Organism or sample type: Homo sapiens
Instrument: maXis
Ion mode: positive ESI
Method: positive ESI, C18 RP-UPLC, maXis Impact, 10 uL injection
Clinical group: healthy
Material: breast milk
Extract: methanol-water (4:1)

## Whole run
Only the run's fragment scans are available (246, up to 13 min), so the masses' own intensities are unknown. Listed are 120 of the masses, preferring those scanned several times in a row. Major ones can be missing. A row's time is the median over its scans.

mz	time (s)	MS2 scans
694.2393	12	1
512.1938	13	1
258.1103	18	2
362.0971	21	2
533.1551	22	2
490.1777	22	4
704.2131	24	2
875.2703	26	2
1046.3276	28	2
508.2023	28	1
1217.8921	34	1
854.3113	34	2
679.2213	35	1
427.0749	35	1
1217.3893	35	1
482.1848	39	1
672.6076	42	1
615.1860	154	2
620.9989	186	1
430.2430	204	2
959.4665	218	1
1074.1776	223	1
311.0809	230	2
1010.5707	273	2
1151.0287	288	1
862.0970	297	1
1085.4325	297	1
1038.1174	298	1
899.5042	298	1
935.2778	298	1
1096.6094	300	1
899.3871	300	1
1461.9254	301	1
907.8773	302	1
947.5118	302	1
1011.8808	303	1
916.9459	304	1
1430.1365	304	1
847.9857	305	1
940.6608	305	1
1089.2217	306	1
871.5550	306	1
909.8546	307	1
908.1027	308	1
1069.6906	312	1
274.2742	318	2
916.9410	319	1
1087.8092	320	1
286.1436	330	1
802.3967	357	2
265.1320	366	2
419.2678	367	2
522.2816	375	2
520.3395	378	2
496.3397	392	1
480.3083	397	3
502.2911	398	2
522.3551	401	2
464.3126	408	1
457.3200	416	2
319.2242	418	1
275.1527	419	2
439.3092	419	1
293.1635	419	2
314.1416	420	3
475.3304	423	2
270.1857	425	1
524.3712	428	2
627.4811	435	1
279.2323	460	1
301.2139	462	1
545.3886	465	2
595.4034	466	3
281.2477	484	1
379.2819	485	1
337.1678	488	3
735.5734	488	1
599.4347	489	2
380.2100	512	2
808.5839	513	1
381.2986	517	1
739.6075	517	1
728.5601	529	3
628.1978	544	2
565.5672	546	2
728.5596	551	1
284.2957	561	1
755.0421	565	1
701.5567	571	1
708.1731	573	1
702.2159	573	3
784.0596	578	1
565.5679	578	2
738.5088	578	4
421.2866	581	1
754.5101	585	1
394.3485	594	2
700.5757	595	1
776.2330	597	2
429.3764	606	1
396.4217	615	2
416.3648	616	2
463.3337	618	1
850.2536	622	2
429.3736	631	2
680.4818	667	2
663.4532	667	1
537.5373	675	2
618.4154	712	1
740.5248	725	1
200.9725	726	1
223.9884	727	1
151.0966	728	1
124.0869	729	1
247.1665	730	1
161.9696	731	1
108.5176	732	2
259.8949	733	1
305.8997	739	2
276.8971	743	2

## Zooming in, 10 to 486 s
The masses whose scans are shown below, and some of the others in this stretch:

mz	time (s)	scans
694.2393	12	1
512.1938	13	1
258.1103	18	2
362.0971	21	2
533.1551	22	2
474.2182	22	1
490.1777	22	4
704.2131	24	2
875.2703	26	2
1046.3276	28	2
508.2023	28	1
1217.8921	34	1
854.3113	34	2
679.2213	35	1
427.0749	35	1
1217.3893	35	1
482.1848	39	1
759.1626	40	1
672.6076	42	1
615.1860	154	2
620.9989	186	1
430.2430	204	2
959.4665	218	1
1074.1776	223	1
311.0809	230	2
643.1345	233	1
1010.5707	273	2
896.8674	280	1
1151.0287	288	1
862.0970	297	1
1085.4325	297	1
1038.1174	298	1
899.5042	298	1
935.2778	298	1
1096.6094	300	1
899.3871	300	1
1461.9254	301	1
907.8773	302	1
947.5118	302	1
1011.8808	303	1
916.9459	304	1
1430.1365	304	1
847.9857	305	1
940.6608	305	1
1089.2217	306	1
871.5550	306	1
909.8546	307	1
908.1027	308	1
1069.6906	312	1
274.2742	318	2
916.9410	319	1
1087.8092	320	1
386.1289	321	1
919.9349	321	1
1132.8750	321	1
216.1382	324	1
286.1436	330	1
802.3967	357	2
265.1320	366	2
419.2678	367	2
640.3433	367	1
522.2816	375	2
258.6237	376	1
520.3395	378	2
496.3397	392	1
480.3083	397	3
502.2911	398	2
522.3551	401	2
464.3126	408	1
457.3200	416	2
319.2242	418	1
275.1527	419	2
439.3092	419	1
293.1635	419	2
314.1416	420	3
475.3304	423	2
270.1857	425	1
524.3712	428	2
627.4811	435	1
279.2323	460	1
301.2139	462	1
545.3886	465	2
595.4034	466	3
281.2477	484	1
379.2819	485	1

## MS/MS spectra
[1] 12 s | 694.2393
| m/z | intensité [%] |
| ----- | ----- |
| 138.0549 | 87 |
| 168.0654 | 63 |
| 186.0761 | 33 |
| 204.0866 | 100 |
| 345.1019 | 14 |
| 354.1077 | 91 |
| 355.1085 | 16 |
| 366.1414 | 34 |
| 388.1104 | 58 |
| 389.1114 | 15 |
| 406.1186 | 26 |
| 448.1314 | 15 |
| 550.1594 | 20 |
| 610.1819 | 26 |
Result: Low-mass fragments fit 138.0549 C7H8NO2+.

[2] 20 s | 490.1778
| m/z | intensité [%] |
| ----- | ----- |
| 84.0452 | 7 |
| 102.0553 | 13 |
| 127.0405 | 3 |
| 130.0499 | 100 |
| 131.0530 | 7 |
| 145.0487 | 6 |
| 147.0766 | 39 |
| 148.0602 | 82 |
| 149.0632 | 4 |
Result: Probably not a sample metabolite as such: magnesium adduct ion, MgC17H30N4O11+.

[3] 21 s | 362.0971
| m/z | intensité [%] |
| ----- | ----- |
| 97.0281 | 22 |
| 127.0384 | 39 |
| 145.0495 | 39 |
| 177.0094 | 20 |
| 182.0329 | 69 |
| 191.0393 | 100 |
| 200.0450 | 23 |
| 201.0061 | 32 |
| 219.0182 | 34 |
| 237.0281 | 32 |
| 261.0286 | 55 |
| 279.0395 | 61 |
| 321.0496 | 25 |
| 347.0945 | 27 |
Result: Mass differences fit C6H10O5 to 200.0450, C6H12O6 to 182.0329.

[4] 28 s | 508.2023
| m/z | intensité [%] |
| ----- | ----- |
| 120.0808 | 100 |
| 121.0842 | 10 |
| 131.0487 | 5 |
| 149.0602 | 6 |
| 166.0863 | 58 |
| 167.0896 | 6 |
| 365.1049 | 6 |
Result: Ion formula probably C21H34NO13+. This ion alone may not settle the call.
Assigned peaks:
  120.0808 C8H10N+
  131.0487 C9H7O+
  149.0602 C9H9O2+
  166.0863 C9H12NO2+

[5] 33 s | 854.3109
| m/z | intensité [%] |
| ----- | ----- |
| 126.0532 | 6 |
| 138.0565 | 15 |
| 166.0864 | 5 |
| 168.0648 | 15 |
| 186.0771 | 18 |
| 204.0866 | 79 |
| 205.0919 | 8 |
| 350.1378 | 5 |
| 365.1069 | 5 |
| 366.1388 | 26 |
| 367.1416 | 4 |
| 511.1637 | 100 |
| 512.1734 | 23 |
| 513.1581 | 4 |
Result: Likely Glycan LNFP I, CC(=O)NC1C(OC2C(O)C(CO)OC(OC3C(CO)OC(O)C(O)C3O)C2O)OC(CO)C(O)C1OC1OC(CO)C(O)C(O)C1OC1OC(C)C(O)C(O)C1O or a close isomer (C32H55NO25, [M+H]+). Likely class: Organooxygen compounds. This scan alone may not settle the call.
Chance of each structure for C32H55NO25 [M+H]+:
  CC(=O)NC1C(OC2C(CO)OC(OC3C(CO)OC(O)C(O)C3O)C(O)C2O)OC(CO)C(OC2OC(CO)C(O)C(O)C2O)C1OC1OC(C)C(O)C(O)C1O 0.04
  Glycan LNFP III, CC(=O)NC1C(OC2C(O)C(CO)OC(OC3C(CO)OC(O)C(O)C3O)C2O)OC(CO)C(OC2OC(CO)C(O)C(O)C2O)C1OC1OC(C)C(O)C(O)C1O 0.04
  Glycan LNFP I, CC(=O)NC1C(OC2C(O)C(CO)OC(OC3C(CO)OC(O)C(O)C3O)C2O)OC(CO)C(O)C1OC1OC(CO)C(O)C(O)C1OC1OC(C)C(O)C(O)C1O 0.04
  Lacto-N-fucopentaose-2, CC(=O)NC1C(OC2C(O)C(CO)OC(OC(C(O)CO)C(O)C(O)C=O)C2O)OC(CO)C(OC2OC(C)C(O)C(O)C2O)C1OC1OC(CO)C(O)C(O)C1O 0.04
  CC(=O)NC1C(OC2C(O)C(CO)OC(OC3C(CO)OC(O)C(O)C3O)C2O)OC(CO)C(OC2OC(C)C(O)C(O)C2O)C1OC1OC(CO)C(O)C(O)C1O 0.03
  other 0.81
Assigned peaks:
  166.0864 C9H12NO2+
  168.0648 C8H10NO3+
  204.0866 C8H14NO5+
  350.1378 C21H20NO4+
  365.1069 C14H21O11+
  366.1388 C14H24NO10+
  511.1637 C20H31O15+
  512.1734 C20H32O15+•

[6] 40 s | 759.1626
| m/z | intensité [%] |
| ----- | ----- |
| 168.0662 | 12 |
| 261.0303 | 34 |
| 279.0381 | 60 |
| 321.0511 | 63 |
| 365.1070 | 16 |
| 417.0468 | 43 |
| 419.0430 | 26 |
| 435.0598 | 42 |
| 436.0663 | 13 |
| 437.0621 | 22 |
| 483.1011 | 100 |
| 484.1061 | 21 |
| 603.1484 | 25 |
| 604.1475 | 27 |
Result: Mass differences fit C12H20O10 to 435.0598. Low-mass fragments fit 168.0662 C8H10NO3+.

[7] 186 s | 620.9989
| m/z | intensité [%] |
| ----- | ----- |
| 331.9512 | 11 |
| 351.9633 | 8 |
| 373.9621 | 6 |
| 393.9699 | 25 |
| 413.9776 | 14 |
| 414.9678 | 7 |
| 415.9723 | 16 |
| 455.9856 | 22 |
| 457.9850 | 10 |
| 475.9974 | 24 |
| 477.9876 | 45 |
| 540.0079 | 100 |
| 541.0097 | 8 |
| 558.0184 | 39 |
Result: Likely inorganic or metal-containing ion.

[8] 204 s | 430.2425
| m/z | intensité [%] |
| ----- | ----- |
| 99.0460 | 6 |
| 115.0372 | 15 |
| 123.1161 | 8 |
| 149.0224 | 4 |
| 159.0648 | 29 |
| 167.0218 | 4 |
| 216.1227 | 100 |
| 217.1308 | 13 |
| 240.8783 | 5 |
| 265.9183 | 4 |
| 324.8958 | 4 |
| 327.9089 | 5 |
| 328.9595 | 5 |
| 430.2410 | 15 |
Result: Ion formula probably C21H36NO8+. This scan alone may not settle the call.
Assigned peaks:
  123.1161 C9H15+
  159.0648 C7H11O4+
  216.1227 C10H18NO4+
  430.2410 C21H36NO8+ (precursor)

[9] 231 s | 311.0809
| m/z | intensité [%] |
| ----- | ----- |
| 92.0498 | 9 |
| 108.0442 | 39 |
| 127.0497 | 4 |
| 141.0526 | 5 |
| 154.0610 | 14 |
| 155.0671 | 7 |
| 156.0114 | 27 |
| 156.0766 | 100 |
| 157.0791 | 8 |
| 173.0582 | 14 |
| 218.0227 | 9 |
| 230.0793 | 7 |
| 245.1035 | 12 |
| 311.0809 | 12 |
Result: Likely Sulfadimethoxine, COc1cc(NS(=O)(=O)c2ccc(N)cc2)nc(OC)n1 (C12H14N4O4S, [M+H]+). Likely class: Benzene and substituted derivatives.
Chance of each structure for C12H14N4O4S [M+H]+:
  Sulfadimethoxine, COc1cc(NS(=O)(=O)c2ccc(N)cc2)nc(OC)n1 0.78
  sulphamoprine, COc1cc(OC)nc(NS(=O)(=O)c2ccc(N)cc2)n1 0.09
  Sulfadoxine, COc1ncnc(NS(=O)(=O)c2ccc(N)cc2)c1OC 0.05
  other 0.08
Assigned peaks:
  92.0498 C6H6N+ (piece *c1ccc(N)cc1)
  108.0442 C6H6NO+
  127.0497 C5H7N2O2+
  154.0610 C6H8N3O2+ (piece *Nc1cc(OC)nc(OC)n1)
  156.0114 C6H6NO2S+ (piece *S(=O)(=O)c1ccc(N)cc1)
  156.0766 C6H10N3O2+ (piece *Nc1cc(OC)nc(OC)n1)
  173.0582 C9H7N3O+•
  218.0227 C6H8N3O4S+ (piece *S(=O)(=O)Nc1cc(OC)nc(OC)n1)
  245.1035 C12H13N4O2+
  311.0809 C12H15N4O4S+ (precursor)

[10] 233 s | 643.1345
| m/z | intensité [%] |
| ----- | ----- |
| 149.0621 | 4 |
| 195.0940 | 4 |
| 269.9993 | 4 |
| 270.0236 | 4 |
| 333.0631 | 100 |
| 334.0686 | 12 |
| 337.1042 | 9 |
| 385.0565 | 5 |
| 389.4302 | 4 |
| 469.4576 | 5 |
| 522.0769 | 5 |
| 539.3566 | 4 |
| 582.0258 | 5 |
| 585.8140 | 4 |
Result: Appears at about the same time as scan 9, and the two masses fit one molecule, C12H14N4O4S, as [M+H]+ there and [2M+Na]+ here. That would make the ion C24H28N8NaO8S2+.

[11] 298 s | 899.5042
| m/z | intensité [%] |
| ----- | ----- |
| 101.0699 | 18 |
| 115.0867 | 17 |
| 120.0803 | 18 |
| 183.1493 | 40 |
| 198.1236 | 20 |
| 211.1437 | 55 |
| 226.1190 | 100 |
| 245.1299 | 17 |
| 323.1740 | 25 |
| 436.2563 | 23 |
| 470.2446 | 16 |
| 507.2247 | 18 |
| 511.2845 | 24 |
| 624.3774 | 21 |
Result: Low-mass fragments fit 120.0803 C8H10N+, 115.0867 C5H11N2O+.

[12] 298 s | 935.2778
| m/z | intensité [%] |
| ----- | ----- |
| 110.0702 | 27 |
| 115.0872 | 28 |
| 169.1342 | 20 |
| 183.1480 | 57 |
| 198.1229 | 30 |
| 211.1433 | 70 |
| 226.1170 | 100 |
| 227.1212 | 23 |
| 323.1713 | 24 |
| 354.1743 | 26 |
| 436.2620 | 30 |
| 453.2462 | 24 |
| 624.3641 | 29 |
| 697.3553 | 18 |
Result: Low-mass fragments fit 169.1342 C9H17N2O+, 115.0872 C5H11N2O+.

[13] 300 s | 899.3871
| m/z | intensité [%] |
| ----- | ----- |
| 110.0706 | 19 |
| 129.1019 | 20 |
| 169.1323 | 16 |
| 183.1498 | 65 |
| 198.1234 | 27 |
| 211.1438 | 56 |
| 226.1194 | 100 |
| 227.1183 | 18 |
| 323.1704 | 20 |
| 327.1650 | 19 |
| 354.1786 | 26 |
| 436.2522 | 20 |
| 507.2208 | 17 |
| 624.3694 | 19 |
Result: Low-mass fragments fit 110.0706 C5H8N3+.

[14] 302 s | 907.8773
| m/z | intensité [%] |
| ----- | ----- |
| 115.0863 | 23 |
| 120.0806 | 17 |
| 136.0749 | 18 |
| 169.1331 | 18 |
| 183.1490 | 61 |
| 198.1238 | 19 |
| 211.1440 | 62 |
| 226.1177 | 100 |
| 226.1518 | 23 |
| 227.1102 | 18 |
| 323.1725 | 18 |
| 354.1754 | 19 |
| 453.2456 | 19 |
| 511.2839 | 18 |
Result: Low-mass fragments fit 120.0806 C8H10N+, 115.0863 C5H11N2O+.

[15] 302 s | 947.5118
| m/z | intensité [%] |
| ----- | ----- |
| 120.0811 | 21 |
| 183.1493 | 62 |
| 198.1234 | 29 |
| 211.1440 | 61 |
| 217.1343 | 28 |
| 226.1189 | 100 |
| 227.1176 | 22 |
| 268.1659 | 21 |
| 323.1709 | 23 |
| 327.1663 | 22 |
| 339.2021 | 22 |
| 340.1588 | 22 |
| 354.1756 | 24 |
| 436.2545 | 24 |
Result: Low-mass fragments fit 120.0811 C8H10N+.

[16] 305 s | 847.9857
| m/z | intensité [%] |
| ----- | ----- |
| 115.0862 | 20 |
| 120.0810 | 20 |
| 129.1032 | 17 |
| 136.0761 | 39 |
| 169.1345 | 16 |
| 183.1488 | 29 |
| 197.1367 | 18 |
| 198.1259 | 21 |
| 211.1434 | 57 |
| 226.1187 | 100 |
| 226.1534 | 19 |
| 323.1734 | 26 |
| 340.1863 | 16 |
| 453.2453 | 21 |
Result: Low-mass fragments fit 136.0761 C8H10NO+, 120.0810 C8H10N+, 115.0862 C5H11N2O+.

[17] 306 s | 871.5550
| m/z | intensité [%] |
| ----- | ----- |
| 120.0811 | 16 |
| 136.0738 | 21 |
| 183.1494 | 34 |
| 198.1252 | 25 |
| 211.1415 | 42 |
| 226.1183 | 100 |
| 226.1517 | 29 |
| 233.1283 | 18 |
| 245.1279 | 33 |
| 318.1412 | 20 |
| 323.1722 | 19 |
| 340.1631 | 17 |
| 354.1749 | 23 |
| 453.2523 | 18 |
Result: Low-mass fragments fit 120.0811 C8H10N+.

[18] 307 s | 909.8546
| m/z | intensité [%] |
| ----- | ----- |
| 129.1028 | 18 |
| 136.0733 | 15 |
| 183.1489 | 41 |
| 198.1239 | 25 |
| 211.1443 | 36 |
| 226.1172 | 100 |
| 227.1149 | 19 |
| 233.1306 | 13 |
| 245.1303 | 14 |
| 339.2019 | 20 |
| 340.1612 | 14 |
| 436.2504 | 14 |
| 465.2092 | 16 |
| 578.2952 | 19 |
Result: Low-mass fragments fit 129.1028 C6H13N2O+.

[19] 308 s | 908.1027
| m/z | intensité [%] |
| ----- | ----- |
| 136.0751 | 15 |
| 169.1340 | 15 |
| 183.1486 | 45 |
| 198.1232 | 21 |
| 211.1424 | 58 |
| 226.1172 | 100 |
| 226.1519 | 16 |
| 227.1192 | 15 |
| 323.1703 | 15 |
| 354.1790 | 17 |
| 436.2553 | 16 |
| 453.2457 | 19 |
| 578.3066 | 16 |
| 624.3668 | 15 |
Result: Low-mass fragments fit 169.1340 C9H17N2O+.

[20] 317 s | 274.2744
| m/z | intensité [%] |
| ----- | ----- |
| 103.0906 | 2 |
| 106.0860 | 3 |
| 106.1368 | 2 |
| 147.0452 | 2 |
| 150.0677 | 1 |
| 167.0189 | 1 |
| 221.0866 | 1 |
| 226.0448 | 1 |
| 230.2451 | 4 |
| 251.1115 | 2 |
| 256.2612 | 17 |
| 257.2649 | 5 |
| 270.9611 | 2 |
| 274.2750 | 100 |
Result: Ion formula probably C16H36NO2+.

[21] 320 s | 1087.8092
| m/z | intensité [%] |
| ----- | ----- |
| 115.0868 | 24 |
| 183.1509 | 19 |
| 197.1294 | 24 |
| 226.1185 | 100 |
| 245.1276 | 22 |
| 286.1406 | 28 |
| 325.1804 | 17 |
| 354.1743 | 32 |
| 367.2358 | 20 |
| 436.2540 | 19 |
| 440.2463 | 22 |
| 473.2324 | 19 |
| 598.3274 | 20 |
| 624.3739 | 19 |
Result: Low-mass fragments fit 115.0868 C5H11N2O+.

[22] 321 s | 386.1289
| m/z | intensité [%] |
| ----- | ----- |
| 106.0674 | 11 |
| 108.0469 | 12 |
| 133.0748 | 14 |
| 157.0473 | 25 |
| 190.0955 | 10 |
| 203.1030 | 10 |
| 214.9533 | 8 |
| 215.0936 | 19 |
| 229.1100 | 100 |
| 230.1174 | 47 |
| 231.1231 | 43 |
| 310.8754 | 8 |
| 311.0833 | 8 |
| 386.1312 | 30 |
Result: Ion formula probably C18H20N5O3S+.
Assigned peaks:
  108.0469 C3H10NOS+
  157.0473 C5H7N3O3+•
  215.0936 C11H11N4O+
  229.1100 C14H15NO2+•
  230.1174 C14H16NO2+
  231.1231 C12H15N4O+
  386.1312 C18H20N5O3S+ (precursor)

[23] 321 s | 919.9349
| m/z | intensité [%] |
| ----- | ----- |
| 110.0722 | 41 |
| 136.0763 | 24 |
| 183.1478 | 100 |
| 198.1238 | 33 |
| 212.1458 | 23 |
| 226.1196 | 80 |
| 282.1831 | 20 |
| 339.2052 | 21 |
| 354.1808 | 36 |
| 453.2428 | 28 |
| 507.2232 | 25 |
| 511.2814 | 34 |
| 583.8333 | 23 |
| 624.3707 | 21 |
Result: Low-mass fragments fit 136.0763 C8H10NO+.

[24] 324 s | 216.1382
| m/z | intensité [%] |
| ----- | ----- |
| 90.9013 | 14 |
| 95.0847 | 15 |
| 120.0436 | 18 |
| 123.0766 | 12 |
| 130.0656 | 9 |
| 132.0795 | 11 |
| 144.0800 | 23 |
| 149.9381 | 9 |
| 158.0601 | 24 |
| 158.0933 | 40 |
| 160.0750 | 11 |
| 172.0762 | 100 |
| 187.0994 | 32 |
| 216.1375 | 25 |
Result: C14H18NO+; most likely C14H17NO as [M+H]+. No structure assigned.
Assigned peaks:
  95.0847 C7H11+
  120.0436 C7H6NO+
  130.0656 C9H8N+
  144.0800 C10H10N+
  158.0601 C10H8NO+
  160.0750 C10H10NO+
  172.0762 C11H10NO+
  187.0994 C12H13NO+•
  216.1375 C14H18NO+ (precursor)

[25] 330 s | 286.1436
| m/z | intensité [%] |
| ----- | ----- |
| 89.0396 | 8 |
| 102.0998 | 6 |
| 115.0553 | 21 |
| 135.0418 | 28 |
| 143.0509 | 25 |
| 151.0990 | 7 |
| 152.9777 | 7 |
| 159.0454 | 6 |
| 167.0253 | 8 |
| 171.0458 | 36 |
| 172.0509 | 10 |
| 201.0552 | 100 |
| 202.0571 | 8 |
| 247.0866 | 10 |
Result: Composition C17H20NO3+; not identified further. This scan alone may not settle the call.

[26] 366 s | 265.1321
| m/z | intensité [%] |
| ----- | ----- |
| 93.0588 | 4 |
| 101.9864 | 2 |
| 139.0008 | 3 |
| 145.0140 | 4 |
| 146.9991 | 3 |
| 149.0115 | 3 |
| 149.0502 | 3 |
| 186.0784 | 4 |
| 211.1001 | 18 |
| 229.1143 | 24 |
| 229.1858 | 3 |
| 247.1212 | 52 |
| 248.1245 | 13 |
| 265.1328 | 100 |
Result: Ion formula probably C17H17N2O+. This scan alone may not settle the call.

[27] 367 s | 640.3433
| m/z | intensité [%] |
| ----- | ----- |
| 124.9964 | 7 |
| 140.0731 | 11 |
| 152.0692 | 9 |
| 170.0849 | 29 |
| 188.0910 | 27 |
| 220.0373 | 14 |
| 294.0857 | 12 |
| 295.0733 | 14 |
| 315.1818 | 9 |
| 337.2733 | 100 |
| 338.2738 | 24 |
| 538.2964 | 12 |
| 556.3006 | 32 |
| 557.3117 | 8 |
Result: Tentatively Hexosyl LPE 18:2, CCCCCC=CCC=CCCCCCCCC(=O)OC(CO)COP(=O)(O)OCCNC1OC(CO)C(O)C(O)C1O or a related isomer (C29H54NO12P, [M+H]+). This scan alone may not settle the call.
Chance of each structure for C29H54NO12P [M+H]+:
  Hexosyl LPE 18:2, CCCCCC=CCC=CCCCCCCCC(=O)OC(CO)COP(=O)(O)OCCNC1OC(CO)C(O)C(O)C1O 0.26
  CCCCCC=CCC=CCCCCCCCC(=O)OC(CO)COP(=O)(O)OCCNCC1(O)OCC(O)C(O)C1O 0.14
  CCCCCC=CCC=CCCCCCCCC(=O)OCC(O)COP(=O)(O)OCCNCC1(O)OCC(O)C(O)C1O 0.13
  other 0.47
Assigned peaks:
  188.0910 C8H14NO4+
  220.0373 C7H11NO5P+
  295.0733 C14H16O5P+
  315.1818 C16H27O6+
  337.2733 C21H37O3+
  538.2964 C21H49NO12P+

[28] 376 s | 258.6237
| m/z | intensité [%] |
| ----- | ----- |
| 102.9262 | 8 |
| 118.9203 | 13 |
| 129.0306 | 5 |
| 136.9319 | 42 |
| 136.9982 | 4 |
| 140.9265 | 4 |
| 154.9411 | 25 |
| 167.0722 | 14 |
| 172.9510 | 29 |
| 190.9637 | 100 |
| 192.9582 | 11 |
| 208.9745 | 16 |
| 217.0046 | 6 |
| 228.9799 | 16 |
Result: Likely inorganic or metal-containing ion.

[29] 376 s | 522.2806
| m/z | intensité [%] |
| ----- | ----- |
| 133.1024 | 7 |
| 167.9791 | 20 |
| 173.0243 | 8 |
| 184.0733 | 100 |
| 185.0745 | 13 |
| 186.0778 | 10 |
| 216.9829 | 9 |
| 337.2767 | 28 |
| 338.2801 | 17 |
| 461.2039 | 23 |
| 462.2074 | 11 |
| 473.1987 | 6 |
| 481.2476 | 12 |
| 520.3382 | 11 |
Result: A weak lead: PS 18:0, C24H46NO10P, [M+H-H2O]+.

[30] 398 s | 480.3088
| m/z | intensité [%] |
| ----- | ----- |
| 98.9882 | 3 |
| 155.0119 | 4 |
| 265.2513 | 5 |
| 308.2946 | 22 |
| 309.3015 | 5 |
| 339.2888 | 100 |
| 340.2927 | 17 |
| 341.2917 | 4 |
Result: [M+H]+ of LPE 18:1, C23H46NO7P (rule-based lipid annotation). Double-bond position and branching are not determined.
Assigned peaks:
  265.2513 C18H33O+
  308.2946 C20H38NO+
  339.2888 C21H39O3+

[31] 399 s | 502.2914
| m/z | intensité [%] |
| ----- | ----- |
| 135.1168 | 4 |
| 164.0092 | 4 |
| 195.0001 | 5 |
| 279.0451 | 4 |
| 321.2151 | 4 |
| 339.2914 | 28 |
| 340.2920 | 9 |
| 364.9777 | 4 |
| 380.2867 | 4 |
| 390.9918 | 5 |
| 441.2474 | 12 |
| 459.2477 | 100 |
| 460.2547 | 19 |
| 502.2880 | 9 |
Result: Appears at about the same time as scan 30, and together they fit one molecule, C23H46NO7P, as [M+H]+ there and [M+Na]+ here. Likely the lipid LPE 18:1 (C23H46NO7P, [M+Na]+). This scan alone may not settle the call.
Assigned peaks:
  459.2477 C21H41NaO7P+
  502.2880 C23H46NNaO7P+ (precursor)

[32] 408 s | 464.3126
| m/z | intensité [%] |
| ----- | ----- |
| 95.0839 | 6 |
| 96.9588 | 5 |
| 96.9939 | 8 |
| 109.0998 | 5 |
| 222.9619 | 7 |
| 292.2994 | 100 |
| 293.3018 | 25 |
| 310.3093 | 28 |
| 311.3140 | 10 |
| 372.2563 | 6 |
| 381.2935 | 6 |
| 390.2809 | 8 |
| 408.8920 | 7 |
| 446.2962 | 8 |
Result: C23H47NO6P+; most likely C23H46NO6P as [M+H]+. No structure assigned. Likely class: Glycerophospholipids.
Assigned peaks:
  292.2994 C20H38N+
  310.3093 C20H40NO+

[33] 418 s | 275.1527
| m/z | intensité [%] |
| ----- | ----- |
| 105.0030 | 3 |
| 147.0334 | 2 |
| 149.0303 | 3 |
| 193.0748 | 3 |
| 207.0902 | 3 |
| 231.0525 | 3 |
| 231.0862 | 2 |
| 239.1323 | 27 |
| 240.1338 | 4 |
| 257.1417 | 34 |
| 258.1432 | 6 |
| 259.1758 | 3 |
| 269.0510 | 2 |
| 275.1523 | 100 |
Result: Mass differences fit H2O to 257.1417, 2 H2O to 239.1323.

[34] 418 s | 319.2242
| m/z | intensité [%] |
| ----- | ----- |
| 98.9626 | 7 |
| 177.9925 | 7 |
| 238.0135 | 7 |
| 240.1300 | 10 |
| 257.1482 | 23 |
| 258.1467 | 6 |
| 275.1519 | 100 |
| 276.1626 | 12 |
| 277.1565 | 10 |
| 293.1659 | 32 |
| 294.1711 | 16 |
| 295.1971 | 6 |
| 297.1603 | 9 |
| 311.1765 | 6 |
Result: Ion formula probably C18H32NaO3+. This ion alone may not settle the call. Some main peaks are unassigned, so the spectrum may be mixed.

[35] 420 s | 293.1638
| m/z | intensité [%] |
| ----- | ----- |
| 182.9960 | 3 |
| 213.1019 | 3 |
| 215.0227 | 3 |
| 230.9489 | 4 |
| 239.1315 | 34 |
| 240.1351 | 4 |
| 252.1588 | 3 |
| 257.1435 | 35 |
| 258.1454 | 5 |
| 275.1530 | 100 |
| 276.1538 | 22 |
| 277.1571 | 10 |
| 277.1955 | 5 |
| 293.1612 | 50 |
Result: Mass differences fit H2O to 275.1530, 2 H2O to 257.1435, 3 H2O to 239.1315.

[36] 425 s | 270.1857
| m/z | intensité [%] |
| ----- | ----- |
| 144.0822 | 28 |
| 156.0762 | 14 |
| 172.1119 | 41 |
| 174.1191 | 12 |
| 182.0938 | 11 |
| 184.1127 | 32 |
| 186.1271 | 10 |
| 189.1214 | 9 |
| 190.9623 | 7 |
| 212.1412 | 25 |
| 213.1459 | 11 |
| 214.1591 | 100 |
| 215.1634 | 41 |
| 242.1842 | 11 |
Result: C18H24NO+; most likely C18H23NO as [M+H]+. No structure assigned. This scan alone may not settle the call.
Assigned peaks:
  172.1119 C12H14N+
  184.1127 C13H14N+
  186.1271 C13H16N+
  214.1591 C15H20N+

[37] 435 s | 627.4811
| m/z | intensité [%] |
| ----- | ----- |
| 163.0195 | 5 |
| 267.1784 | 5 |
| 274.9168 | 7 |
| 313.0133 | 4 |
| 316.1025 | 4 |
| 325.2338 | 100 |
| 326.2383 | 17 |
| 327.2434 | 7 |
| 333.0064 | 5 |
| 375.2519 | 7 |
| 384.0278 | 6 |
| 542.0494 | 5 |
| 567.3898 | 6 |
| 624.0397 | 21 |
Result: Composition C34H68NaO8+; not identified further. This scan alone may not settle the call.
Assigned peaks:
  325.2338 C17H34NaO4+

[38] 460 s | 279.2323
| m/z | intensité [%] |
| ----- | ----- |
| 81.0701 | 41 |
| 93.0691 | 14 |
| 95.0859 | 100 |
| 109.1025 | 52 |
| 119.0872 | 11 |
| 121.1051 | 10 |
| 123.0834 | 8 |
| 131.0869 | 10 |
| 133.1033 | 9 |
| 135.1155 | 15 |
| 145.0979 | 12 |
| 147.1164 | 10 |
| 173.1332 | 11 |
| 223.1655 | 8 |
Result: Composition C18H31O2+; not identified further. This scan alone may not settle the call.
Assigned peaks:
  81.0701 C6H9+
  93.0691 C7H9+
  95.0859 C7H11+
  147.1164 C11H15+

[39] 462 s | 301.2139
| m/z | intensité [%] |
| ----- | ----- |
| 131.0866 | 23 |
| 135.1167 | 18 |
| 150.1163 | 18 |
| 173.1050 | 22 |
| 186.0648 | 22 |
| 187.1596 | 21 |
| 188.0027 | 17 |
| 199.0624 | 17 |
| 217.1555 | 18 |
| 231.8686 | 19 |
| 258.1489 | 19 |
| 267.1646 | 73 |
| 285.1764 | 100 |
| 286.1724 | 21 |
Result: Ion formula probably C18H30NaO2+. This scan alone may not settle the call. Some main peaks are unassigned, so the spectrum may be mixed.

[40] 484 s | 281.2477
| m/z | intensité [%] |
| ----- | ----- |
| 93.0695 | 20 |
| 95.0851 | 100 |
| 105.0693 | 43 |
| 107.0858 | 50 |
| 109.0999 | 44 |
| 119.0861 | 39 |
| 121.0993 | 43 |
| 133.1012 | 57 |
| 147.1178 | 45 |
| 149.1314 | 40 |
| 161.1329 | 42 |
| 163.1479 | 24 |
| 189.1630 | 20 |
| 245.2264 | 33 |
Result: Composition C18H33O2+; not identified further. This scan alone may not settle the call.
Assigned peaks:
  93.0695 C7H9+
  95.0851 C7H11+
  105.0693 C8H9+
  107.0858 C8H11+
  119.0861 C9H11+
  133.1012 C10H13+
  147.1178 C11H15+
  163.1479 C12H19+
  245.2264 C18H29+

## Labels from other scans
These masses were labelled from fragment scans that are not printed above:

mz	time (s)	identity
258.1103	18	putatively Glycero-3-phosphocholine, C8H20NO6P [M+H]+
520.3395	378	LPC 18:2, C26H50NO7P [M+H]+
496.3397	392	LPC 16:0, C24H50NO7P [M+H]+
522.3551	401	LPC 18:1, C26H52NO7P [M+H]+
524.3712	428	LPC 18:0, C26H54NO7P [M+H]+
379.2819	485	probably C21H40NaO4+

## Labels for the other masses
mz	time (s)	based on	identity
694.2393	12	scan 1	unlabelled
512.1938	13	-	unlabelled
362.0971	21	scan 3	unlabelled
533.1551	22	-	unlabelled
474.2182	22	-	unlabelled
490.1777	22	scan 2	probably a magnesium adduct ion
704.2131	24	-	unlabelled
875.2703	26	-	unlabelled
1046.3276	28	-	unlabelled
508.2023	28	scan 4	tentatively C21H34NO13+
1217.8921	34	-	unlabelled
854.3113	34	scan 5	likely Glycan LNFP I or an isomer, C32H55NO25 [M+H]+
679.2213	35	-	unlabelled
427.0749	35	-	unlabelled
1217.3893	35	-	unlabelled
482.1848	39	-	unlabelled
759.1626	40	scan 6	unlabelled
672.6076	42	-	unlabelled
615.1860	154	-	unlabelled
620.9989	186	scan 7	probably an inorganic or metal-containing ion
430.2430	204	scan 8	tentatively C21H36NO8+
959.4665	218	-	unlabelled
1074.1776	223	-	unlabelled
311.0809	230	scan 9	likely Sulfadimethoxine, C12H14N4O4S [M+H]+, often an added standard
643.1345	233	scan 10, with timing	probably [2M+Na]+ of the molecule that gives 311.0809 (likely Sulfadimethoxine), often an added standard
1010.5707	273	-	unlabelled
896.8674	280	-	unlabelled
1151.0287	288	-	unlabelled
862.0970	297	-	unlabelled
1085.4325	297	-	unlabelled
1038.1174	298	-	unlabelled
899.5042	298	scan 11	unlabelled
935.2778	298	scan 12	unlabelled
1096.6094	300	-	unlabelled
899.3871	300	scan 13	unlabelled
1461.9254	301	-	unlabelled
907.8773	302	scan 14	unlabelled
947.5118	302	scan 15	unlabelled
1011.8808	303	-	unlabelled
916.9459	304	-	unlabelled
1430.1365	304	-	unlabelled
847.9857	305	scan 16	unlabelled
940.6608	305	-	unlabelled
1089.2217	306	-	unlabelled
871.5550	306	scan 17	unlabelled
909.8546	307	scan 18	unlabelled
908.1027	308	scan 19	unlabelled
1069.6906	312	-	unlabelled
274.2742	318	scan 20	tentatively C16H36NO2+
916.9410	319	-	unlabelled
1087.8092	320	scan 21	unlabelled
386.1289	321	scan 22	tentatively C18H20N5O3S+
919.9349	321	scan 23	unlabelled
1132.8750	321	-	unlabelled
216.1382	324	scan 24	probably C14H17NO [M+H]+
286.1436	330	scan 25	probably C17H20NO3+
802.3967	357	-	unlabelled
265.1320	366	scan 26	tentatively C17H17N2O+
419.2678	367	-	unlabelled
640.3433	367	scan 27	tentatively Hexosyl LPE 18:2 or an isomer, C29H54NO12P [M+H]+
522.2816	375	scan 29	tentatively PS 18:0, C24H46NO10P [M+H-H2O]+
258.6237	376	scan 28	probably an inorganic or metal-containing ion
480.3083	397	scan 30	LPE 18:1, C23H46NO7P [M+H]+
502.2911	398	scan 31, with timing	probably [M+Na]+ of the molecule that gives 480.3083 (LPE 18:1)
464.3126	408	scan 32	probably C23H46NO6P [M+H]+
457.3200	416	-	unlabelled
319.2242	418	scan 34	tentatively C18H32NaO3+ (the spectrum may be mixed)
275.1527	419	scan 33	unlabelled
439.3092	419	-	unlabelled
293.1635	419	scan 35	unlabelled
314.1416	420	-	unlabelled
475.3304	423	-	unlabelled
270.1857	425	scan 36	probably C18H23NO [M+H]+
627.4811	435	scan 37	probably C34H68NaO8+
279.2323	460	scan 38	probably C18H31O2+
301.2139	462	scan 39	tentatively C18H30NaO2+ (the spectrum may be mixed)
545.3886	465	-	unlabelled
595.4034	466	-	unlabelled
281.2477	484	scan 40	probably C18H33O2+

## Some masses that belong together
- At 230 s, 2 masses probably come from one molecule, likely Sulfadimethoxine (C12H14N4O4S), often an added standard: 311.0809 [M+H]+ and 643.1345 [2M+Na]+.
- At 397 s, 2 masses probably come from one molecule, LPE 18:1 (C23H46NO7P): 480.3083 [M+H]+ and 502.2911 [M+Na]+.